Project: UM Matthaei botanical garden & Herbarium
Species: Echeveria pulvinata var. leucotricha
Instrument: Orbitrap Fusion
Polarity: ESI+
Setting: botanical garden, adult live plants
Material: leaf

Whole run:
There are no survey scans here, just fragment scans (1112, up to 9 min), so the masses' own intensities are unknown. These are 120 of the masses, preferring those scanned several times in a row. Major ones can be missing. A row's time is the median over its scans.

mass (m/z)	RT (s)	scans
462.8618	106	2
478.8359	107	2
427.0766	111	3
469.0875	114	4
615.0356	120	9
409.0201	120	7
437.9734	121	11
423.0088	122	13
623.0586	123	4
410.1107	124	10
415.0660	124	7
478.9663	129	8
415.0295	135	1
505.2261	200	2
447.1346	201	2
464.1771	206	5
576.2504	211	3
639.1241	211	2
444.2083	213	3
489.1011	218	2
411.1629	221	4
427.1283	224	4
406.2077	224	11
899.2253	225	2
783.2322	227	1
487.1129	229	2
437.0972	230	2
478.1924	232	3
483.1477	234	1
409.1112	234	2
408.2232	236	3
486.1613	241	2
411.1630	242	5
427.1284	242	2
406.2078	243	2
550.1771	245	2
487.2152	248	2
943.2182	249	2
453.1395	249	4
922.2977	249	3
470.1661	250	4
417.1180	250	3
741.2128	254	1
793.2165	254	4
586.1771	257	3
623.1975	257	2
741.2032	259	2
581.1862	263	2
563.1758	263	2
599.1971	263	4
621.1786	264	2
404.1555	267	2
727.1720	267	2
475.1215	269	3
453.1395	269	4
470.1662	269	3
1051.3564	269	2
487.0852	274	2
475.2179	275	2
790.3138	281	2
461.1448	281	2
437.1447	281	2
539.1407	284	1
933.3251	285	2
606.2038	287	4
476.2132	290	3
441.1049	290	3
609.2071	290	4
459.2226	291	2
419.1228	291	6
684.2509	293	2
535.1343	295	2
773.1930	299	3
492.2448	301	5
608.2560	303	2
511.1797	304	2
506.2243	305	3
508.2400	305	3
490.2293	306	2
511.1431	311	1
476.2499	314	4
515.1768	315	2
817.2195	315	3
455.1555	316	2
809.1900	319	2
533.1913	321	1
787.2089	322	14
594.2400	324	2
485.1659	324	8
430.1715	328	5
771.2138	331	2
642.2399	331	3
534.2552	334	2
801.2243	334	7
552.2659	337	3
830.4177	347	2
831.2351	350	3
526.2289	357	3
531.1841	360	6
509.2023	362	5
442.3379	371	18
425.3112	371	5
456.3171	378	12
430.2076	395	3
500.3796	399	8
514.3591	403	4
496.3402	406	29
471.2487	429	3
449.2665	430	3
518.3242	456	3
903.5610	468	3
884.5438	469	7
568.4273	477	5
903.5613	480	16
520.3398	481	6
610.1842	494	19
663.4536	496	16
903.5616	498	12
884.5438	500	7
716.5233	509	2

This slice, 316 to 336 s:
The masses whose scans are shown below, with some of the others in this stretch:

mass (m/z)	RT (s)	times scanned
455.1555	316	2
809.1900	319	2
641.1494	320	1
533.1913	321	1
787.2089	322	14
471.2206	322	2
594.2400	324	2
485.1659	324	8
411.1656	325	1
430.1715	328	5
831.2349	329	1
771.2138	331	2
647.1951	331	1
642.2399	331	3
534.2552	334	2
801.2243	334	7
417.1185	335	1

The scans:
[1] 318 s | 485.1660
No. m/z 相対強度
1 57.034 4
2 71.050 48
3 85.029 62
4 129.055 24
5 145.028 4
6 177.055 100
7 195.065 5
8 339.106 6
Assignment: Composition C22H29O12+; not identified further.
Peak assignments: m/z 57.034 C3H5O+; m/z 71.050 C4H7O+; m/z 85.029 C4H5O2+; m/z 129.055 C6H9O3+; m/z 145.028 C9H5O2+; m/z 177.055 C10H9O3+; m/z 195.065 C10H11O4+

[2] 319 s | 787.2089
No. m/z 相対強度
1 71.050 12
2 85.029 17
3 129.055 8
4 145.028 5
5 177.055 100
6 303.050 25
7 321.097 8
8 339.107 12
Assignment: Ion C37H39O19+, likely [M+H]+ of C37H38O19; structure open. Class: Flavonoids.
Peak assignments: m/z 71.050 C4H7O+; m/z 85.029 C4H5O2+; m/z 129.055 C6H9O3+; m/z 145.028 C9H5O2+; m/z 177.055 C10H9O3+; m/z 303.050 C15H11O7+; m/z 321.097 C16H17O7+; m/z 339.107 C16H19O8+
Possible structures for C37H38O19 [M+H]+ (probability): 0.07 COc1cc(C=CC(=O)OCC2OC(Oc3c(-c4ccc(O)c(O)c4)oc4cc(O)cc(O)c4c3=O)C(OC3OC(C)C(O)C(O)C3O)C(O)C2O)ccc1O (in silico); 0.04 COc1cc(C=CC(=O)OC2C(COC3OC(C)C(O)C(O)C3O)OC(Oc3c(-c4ccc(O)c(O)c4)oc4cc(O)cc(O)c4c3=O)C(O)C2O)ccc1O (in silico); 0.89 not listed

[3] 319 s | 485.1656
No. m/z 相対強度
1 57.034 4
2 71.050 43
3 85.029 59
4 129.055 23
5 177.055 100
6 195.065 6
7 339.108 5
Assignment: Composition C22H29O12+; not identified further.
Peak assignments: m/z 57.034 C3H5O+; m/z 71.050 C4H7O+; m/z 85.029 C4H5O2+; m/z 129.055 C6H9O3+; m/z 177.055 C10H9O3+; m/z 195.065 C10H11O4+; m/z 339.108 C16H19O8+

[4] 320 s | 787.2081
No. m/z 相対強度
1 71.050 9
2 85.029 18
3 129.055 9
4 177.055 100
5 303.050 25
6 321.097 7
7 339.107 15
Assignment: Ion C37H39O19+, likely [M+H]+ of C37H38O19; structure open. Class: Flavonoids.
Peak assignments: m/z 71.050 C4H7O+; m/z 85.029 C4H5O2+; m/z 129.055 C6H9O3+; m/z 177.055 C10H9O3+; m/z 303.050 C15H11O7+; m/z 321.097 C16H17O7+; m/z 339.107 C16H19O8+
Possible structures for C37H38O19 [M+H]+ (probability): 0.07 COc1cc(C=CC(=O)OCC2OC(Oc3c(-c4ccc(O)c(O)c4)oc4cc(O)cc(O)c4c3=O)C(OC3OC(C)C(O)C(O)C3O)C(O)C2O)ccc1O (in silico); 0.04 COc1cc(C=CC(=O)OC2C(COC3OC(C)C(O)C(O)C3O)OC(Oc3c(-c4ccc(O)c(O)c4)oc4cc(O)cc(O)c4c3=O)C(O)C2O)ccc1O (in silico); 0.89 not listed

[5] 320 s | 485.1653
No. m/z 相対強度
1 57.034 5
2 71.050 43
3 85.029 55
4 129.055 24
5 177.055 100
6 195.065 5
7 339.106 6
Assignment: Composition C22H29O12+; not identified further.
Peak assignments: m/z 57.034 C3H5O+; m/z 71.050 C4H7O+; m/z 85.029 C4H5O2+; m/z 129.055 C6H9O3+; m/z 177.055 C10H9O3+; m/z 195.065 C10H11O4+

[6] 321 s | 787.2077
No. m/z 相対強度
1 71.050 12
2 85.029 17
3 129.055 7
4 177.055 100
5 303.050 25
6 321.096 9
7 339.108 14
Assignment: Ion C37H39O19+, likely [M+H]+ of C37H38O19; structure open. Class: Flavonoids.
Peak assignments: m/z 71.050 C4H7O+; m/z 85.029 C4H5O2+; m/z 129.055 C6H9O3+; m/z 177.055 C10H9O3+; m/z 303.050 C15H11O7+; m/z 339.108 C16H19O8+
Possible structures for C37H38O19 [M+H]+ (probability): 0.07 COc1cc(C=CC(=O)OCC2OC(Oc3c(-c4ccc(O)c(O)c4)oc4cc(O)cc(O)c4c3=O)C(OC3OC(C)C(O)C(O)C3O)C(O)C2O)ccc1O (in silico); 0.04 COc1cc(C=CC(=O)OC2C(COC3OC(C)C(O)C(O)C3O)OC(Oc3c(-c4ccc(O)c(O)c4)oc4cc(O)cc(O)c4c3=O)C(O)C2O)ccc1O (in silico); 0.89 not listed

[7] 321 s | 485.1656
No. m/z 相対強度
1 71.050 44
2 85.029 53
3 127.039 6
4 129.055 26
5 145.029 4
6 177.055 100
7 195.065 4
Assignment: Composition C22H29O12+; not identified further.
Peak assignments: m/z 71.050 C4H7O+; m/z 85.029 C4H5O2+; m/z 127.039 C6H7O3+; m/z 129.055 C6H9O3+; m/z 145.029 C9H5O2+; m/z 177.055 C10H9O3+; m/z 195.065 C10H11O4+

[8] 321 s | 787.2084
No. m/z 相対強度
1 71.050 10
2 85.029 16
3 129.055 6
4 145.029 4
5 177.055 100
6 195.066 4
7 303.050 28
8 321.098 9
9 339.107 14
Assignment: Ion C37H39O19+, likely [M+H]+ of C37H38O19; structure open. Class: Flavonoids.
Peak assignments: m/z 71.050 C4H7O+; m/z 85.029 C4H5O2+; m/z 129.055 C6H9O3+; m/z 145.029 C9H5O2+; m/z 177.055 C10H9O3+; m/z 195.066 C10H11O4+; m/z 303.050 C15H11O7+; m/z 321.098 C16H17O7+; m/z 339.107 C16H19O8+
Possible structures for C37H38O19 [M+H]+ (probability): 0.07 COc1cc(C=CC(=O)OCC2OC(Oc3c(-c4ccc(O)c(O)c4)oc4cc(O)cc(O)c4c3=O)C(OC3OC(C)C(O)C(O)C3O)C(O)C2O)ccc1O (in silico); 0.04 COc1cc(C=CC(=O)OC2C(COC3OC(C)C(O)C(O)C3O)OC(Oc3c(-c4ccc(O)c(O)c4)oc4cc(O)cc(O)c4c3=O)C(O)C2O)ccc1O (in silico); 0.89 not listed

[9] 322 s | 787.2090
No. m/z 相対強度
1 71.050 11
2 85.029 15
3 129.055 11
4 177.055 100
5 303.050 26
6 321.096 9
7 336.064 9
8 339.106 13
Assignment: Ion C37H39O19+, likely [M+H]+ of C37H38O19; structure open. Class: Flavonoids.
Peak assignments: m/z 71.050 C4H7O+; m/z 85.029 C4H5O2+; m/z 129.055 C6H9O3+; m/z 177.055 C10H9O3+; m/z 303.050 C15H11O7+
Possible structures for C37H38O19 [M+H]+ (probability): 0.07 COc1cc(C=CC(=O)OCC2OC(Oc3c(-c4ccc(O)c(O)c4)oc4cc(O)cc(O)c4c3=O)C(OC3OC(C)C(O)C(O)C3O)C(O)C2O)ccc1O (in silico); 0.04 COc1cc(C=CC(=O)OC2C(COC3OC(C)C(O)C(O)C3O)OC(Oc3c(-c4ccc(O)c(O)c4)oc4cc(O)cc(O)c4c3=O)C(O)C2O)ccc1O (in silico); 0.89 not listed

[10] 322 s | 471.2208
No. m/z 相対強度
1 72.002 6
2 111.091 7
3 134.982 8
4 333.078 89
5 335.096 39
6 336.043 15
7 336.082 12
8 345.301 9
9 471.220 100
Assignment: Composition C21H36NaO10+; not identified further. A better scan would help confirm this.

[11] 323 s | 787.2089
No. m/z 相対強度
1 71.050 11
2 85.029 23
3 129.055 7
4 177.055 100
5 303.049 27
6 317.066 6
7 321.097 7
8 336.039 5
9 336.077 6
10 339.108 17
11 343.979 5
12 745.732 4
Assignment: Ion C37H39O19+, likely [M+H]+ of C37H38O19; structure open. Class: Flavonoids.
Peak assignments: m/z 71.050 C4H7O+; m/z 85.029 C4H5O2+; m/z 129.055 C6H9O3+; m/z 177.055 C10H9O3+; m/z 317.066 C16H13O7+; m/z 321.097 C16H17O7+; m/z 339.108 C16H19O8+
Possible structures for C37H38O19 [M+H]+ (probability): 0.07 COc1cc(C=CC(=O)OCC2OC(Oc3c(-c4ccc(O)c(O)c4)oc4cc(O)cc(O)c4c3=O)C(OC3OC(C)C(O)C(O)C3O)C(O)C2O)ccc1O (in silico); 0.04 COc1cc(C=CC(=O)OC2C(COC3OC(C)C(O)C(O)C3O)OC(Oc3c(-c4ccc(O)c(O)c4)oc4cc(O)cc(O)c4c3=O)C(O)C2O)ccc1O (in silico); 0.89 not listed

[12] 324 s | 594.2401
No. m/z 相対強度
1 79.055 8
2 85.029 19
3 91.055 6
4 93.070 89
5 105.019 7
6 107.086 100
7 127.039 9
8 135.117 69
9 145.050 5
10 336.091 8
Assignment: Tentative composition C25H40NO15+. This ion alone may not settle the call.
Peak assignments: m/z 79.055 C6H7+; m/z 85.029 C4H5O2+; m/z 91.055 C7H7+; m/z 93.070 C7H9+; m/z 105.019 C3H5O4+; m/z 107.086 C8H11+; m/z 127.039 C6H7O3+; m/z 135.117 C10H15+; m/z 145.050 C6H9O4+

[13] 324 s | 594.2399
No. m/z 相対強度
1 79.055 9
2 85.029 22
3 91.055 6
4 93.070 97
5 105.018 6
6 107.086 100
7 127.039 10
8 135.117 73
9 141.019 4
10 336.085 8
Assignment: Tentative composition C25H40NO15+. This ion alone may not settle the call.
Peak assignments: m/z 79.055 C6H7+; m/z 85.029 C4H5O2+; m/z 91.055 C7H7+; m/z 93.070 C7H9+; m/z 105.018 C3H5O4+; m/z 107.086 C8H11+; m/z 127.039 C6H7O3+; m/z 135.117 C10H15+; m/z 141.019 C6H5O4+

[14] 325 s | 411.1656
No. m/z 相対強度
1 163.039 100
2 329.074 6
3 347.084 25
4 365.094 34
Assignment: Tentative composition C20H27O9+. This ion alone may not settle the call.
Peak assignments: m/z 163.039 C9H7O3+

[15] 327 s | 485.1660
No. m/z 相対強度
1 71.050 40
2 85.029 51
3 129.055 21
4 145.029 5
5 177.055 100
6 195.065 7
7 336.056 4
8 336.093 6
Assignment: Composition C22H29O12+; not identified further.
Peak assignments: m/z 71.050 C4H7O+; m/z 85.029 C4H5O2+; m/z 129.055 C6H9O3+; m/z 145.029 C9H5O2+; m/z 177.055 C10H9O3+; m/z 195.065 C10H11O4+

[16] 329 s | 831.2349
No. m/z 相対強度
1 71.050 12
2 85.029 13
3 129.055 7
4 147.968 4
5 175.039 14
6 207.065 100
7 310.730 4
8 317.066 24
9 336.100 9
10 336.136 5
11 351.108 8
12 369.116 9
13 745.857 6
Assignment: Ion C39H43O20+, likely [M+H]+ of C39H42O20; structure open. Class: Flavonoids.
Peak assignments: m/z 71.050 C4H7O+; m/z 85.029 C4H5O2+; m/z 129.055 C6H9O3+; m/z 175.039 C10H7O3+; m/z 207.065 C11H11O4+; m/z 317.066 C16H13O7+; m/z 351.108 C17H19O8+
Possible structures for C39H42O20 [M+H]+ (probability): 0.07 COc1cc(-c2oc3cc(O)cc(O)c3c(=O)c2OC2OC(COC3OC(C)C(O)C(O)C3O)C(O)C(O)C2OC(=O)C=Cc2cc(OC)c(O)c(OC)c2)ccc1O (in silico); 0.06 COc1cc(-c2oc3cc(O)cc(O)c3c(=O)c2OC2OC(COC(=O)C=Cc3cc(OC)c(O)c(OC)c3)C(O)C(O)C2OC2OC(C)C(O)C(O)C2O)ccc1O (in silico); 0.87 not listed

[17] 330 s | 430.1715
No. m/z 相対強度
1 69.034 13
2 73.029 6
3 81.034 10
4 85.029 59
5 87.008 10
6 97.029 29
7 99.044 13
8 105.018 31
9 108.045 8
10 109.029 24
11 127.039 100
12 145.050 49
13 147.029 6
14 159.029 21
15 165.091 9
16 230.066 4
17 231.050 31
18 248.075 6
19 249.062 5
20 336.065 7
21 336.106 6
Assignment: Ion C19H28NO10+, likely [M+NH4]+ of C19H24O10; structure open.
Peak assignments: m/z 69.034 C4H5O+; m/z 73.029 C3H5O2+; m/z 81.034 C5H5O+; m/z 85.029 C4H5O2+; m/z 87.008 C3H3O3+; m/z 97.029 C5H5O2+; m/z 99.044 C5H7O2+; m/z 105.018 C3H5O4+; m/z 109.029 C6H5O2+; m/z 127.039 C6H7O3+; m/z 145.050 C6H9O4+; m/z 147.029 C5H7O5+; m/z 159.029 C6H7O5+; m/z 165.091 C10H13O2+; m/z 230.066 C9H12NO6+; m/z 231.050 C9H11O7+
Possible structures for C19H24O10 [M+NH4]+ (probability): 0.26 C=CCc1ccc(OC2OC(COC(=O)CC(=O)O)C(O)C(O)C2O)c(OC)c1; 0.74 not listed

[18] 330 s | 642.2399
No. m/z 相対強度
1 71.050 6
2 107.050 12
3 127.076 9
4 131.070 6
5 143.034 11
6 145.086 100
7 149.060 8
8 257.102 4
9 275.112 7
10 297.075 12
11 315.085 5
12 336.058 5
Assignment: Ion C29H40NO15+, likely [M+NH4]+ of C29H36O15; structure open.
Peak assignments: m/z 71.050 C4H7O+; m/z 107.050 C7H7O+; m/z 127.076 C7H11O2+; m/z 131.070 C6H11O3+; m/z 143.034 C6H7O4+; m/z 145.086 C7H13O3+; m/z 149.060 C9H9O2+; m/z 257.102 C12H17O6+; m/z 275.112 C12H19O7+

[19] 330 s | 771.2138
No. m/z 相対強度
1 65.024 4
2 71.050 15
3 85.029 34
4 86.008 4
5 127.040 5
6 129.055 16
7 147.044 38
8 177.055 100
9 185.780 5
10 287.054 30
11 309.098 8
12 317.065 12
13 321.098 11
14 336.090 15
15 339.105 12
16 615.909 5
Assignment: Composition C37H39O18+; not identified further. Class: Flavonoids.
Peak assignments: m/z 65.024 CH5O3+; m/z 71.050 C4H7O+; m/z 85.029 C4H5O2+; m/z 127.040 C6H7O3+; m/z 129.055 C6H9O3+; m/z 147.044 C9H7O2+; m/z 177.055 C10H9O3+; m/z 309.098 C15H17O7+; m/z 317.065 C16H13O7+; m/z 321.098 C16H17O7+

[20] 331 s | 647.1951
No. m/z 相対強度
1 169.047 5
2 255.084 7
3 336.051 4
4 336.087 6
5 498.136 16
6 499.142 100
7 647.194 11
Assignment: Elutes with scan 18, and the two masses fit one molecule, C29H36O15, as [M+NH4]+ there and [M+Na]+ here. The ion is then C29H36NaO15+.
Peak assignments: m/z 169.047 C6H10NaO4+; m/z 499.142 C20H28NaO13+; m/z 647.194 C29H36NaO15+ (precursor)

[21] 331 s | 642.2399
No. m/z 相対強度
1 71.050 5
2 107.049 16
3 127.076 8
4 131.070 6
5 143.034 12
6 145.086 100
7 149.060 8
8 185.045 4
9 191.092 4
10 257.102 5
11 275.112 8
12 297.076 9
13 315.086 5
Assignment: Ion C29H40NO15+, likely [M+NH4]+ of C29H36O15; structure open.
Peak assignments: m/z 71.050 C4H7O+; m/z 107.049 C7H7O+; m/z 127.076 C7H11O2+; m/z 131.070 C6H11O3+; m/z 143.034 C6H7O4+; m/z 145.086 C7H13O3+; m/z 149.060 C9H9O2+; m/z 185.045 C8H9O5+; m/z 191.092 C8H15O5+; m/z 257.102 C12H17O6+; m/z 275.112 C12H19O7+; m/z 297.076 C17H13O5+; m/z 315.086 C17H15O6+

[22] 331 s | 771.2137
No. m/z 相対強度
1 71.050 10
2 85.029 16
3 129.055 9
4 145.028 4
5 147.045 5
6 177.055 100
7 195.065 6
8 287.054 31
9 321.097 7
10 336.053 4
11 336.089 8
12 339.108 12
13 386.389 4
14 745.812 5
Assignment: Composition C37H39O18+; not identified further. Class: Flavonoids.
Peak assignments: m/z 71.050 C4H7O+; m/z 85.029 C4H5O2+; m/z 129.055 C6H9O3+; m/z 147.045 C9H7O2+; m/z 177.055 C10H9O3+; m/z 195.065 C10H11O4+; m/z 321.097 C16H17O7+; m/z 339.108 C16H19O8+

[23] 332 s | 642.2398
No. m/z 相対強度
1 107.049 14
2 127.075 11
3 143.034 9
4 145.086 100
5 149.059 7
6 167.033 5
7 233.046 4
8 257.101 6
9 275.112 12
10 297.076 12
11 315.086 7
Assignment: Ion C29H40NO15+, likely [M+NH4]+ of C29H36O15; structure open.
Peak assignments: m/z 107.049 C7H7O+; m/z 127.075 C7H11O2+; m/z 143.034 C6H7O4+; m/z 145.086 C7H13O3+; m/z 149.059 C9H9O2+; m/z 297.076 C17H13O5+

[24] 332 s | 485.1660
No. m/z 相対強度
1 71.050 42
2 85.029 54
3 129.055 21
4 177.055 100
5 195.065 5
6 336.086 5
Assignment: Composition C22H29O12+; not identified further.
Peak assignments: m/z 71.050 C4H7O+; m/z 85.029 C4H5O2+; m/z 129.055 C6H9O3+; m/z 177.055 C10H9O3+; m/z 195.065 C10H11O4+

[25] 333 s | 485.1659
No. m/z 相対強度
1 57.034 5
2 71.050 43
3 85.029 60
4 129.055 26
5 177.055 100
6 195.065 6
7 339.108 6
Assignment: Composition C22H29O12+; not identified further.
Peak assignments: m/z 57.034 C3H5O+; m/z 71.050 C4H7O+; m/z 85.029 C4H5O2+; m/z 129.055 C6H9O3+; m/z 177.055 C10H9O3+; m/z 195.065 C10H11O4+; m/z 339.108 C16H19O8+

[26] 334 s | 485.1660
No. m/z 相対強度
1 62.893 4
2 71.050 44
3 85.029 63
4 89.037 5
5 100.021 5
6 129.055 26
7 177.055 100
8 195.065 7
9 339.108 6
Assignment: Composition C22H29O12+; not identified further.
Peak assignments: m/z 71.050 C4H7O+; m/z 85.029 C4H5O2+; m/z 129.055 C6H9O3+; m/z 177.055 C10H9O3+; m/z 339.108 C16H19O8+

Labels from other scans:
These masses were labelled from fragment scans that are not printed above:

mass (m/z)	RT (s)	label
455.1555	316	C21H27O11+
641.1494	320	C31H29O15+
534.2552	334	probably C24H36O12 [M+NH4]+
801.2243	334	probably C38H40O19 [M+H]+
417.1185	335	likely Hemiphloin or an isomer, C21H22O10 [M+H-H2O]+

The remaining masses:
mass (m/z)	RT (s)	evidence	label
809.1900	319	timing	probably [M+Na]+ of the molecule that gives 787.2089 (C37H38O19)
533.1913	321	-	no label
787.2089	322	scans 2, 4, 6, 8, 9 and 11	probably C37H38O19 [M+H]+
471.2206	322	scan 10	probably C21H36NaO10+
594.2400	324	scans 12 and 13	tentatively C25H40NO15+
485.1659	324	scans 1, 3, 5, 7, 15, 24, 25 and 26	C22H29O12+
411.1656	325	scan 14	tentatively C20H27O9+
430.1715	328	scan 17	probably C19H24O10 [M+NH4]+
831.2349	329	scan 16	probably C39H42O20 [M+H]+
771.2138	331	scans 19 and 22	C37H39O18+
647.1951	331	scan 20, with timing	probably [M+Na]+ of the molecule that gives 642.2399 (C29H36O15)
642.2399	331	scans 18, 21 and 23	probably C29H36O15 [M+NH4]+

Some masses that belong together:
- At 322 s, 2 masses probably come from one molecule, C37H38O19: 787.2089 [M+H]+ and 809.1900 [M+Na]+.
- At 331 s, 2 masses probably come from one molecule, C29H36O15: 642.2399 [M+NH4]+ and 647.1951 [M+Na]+.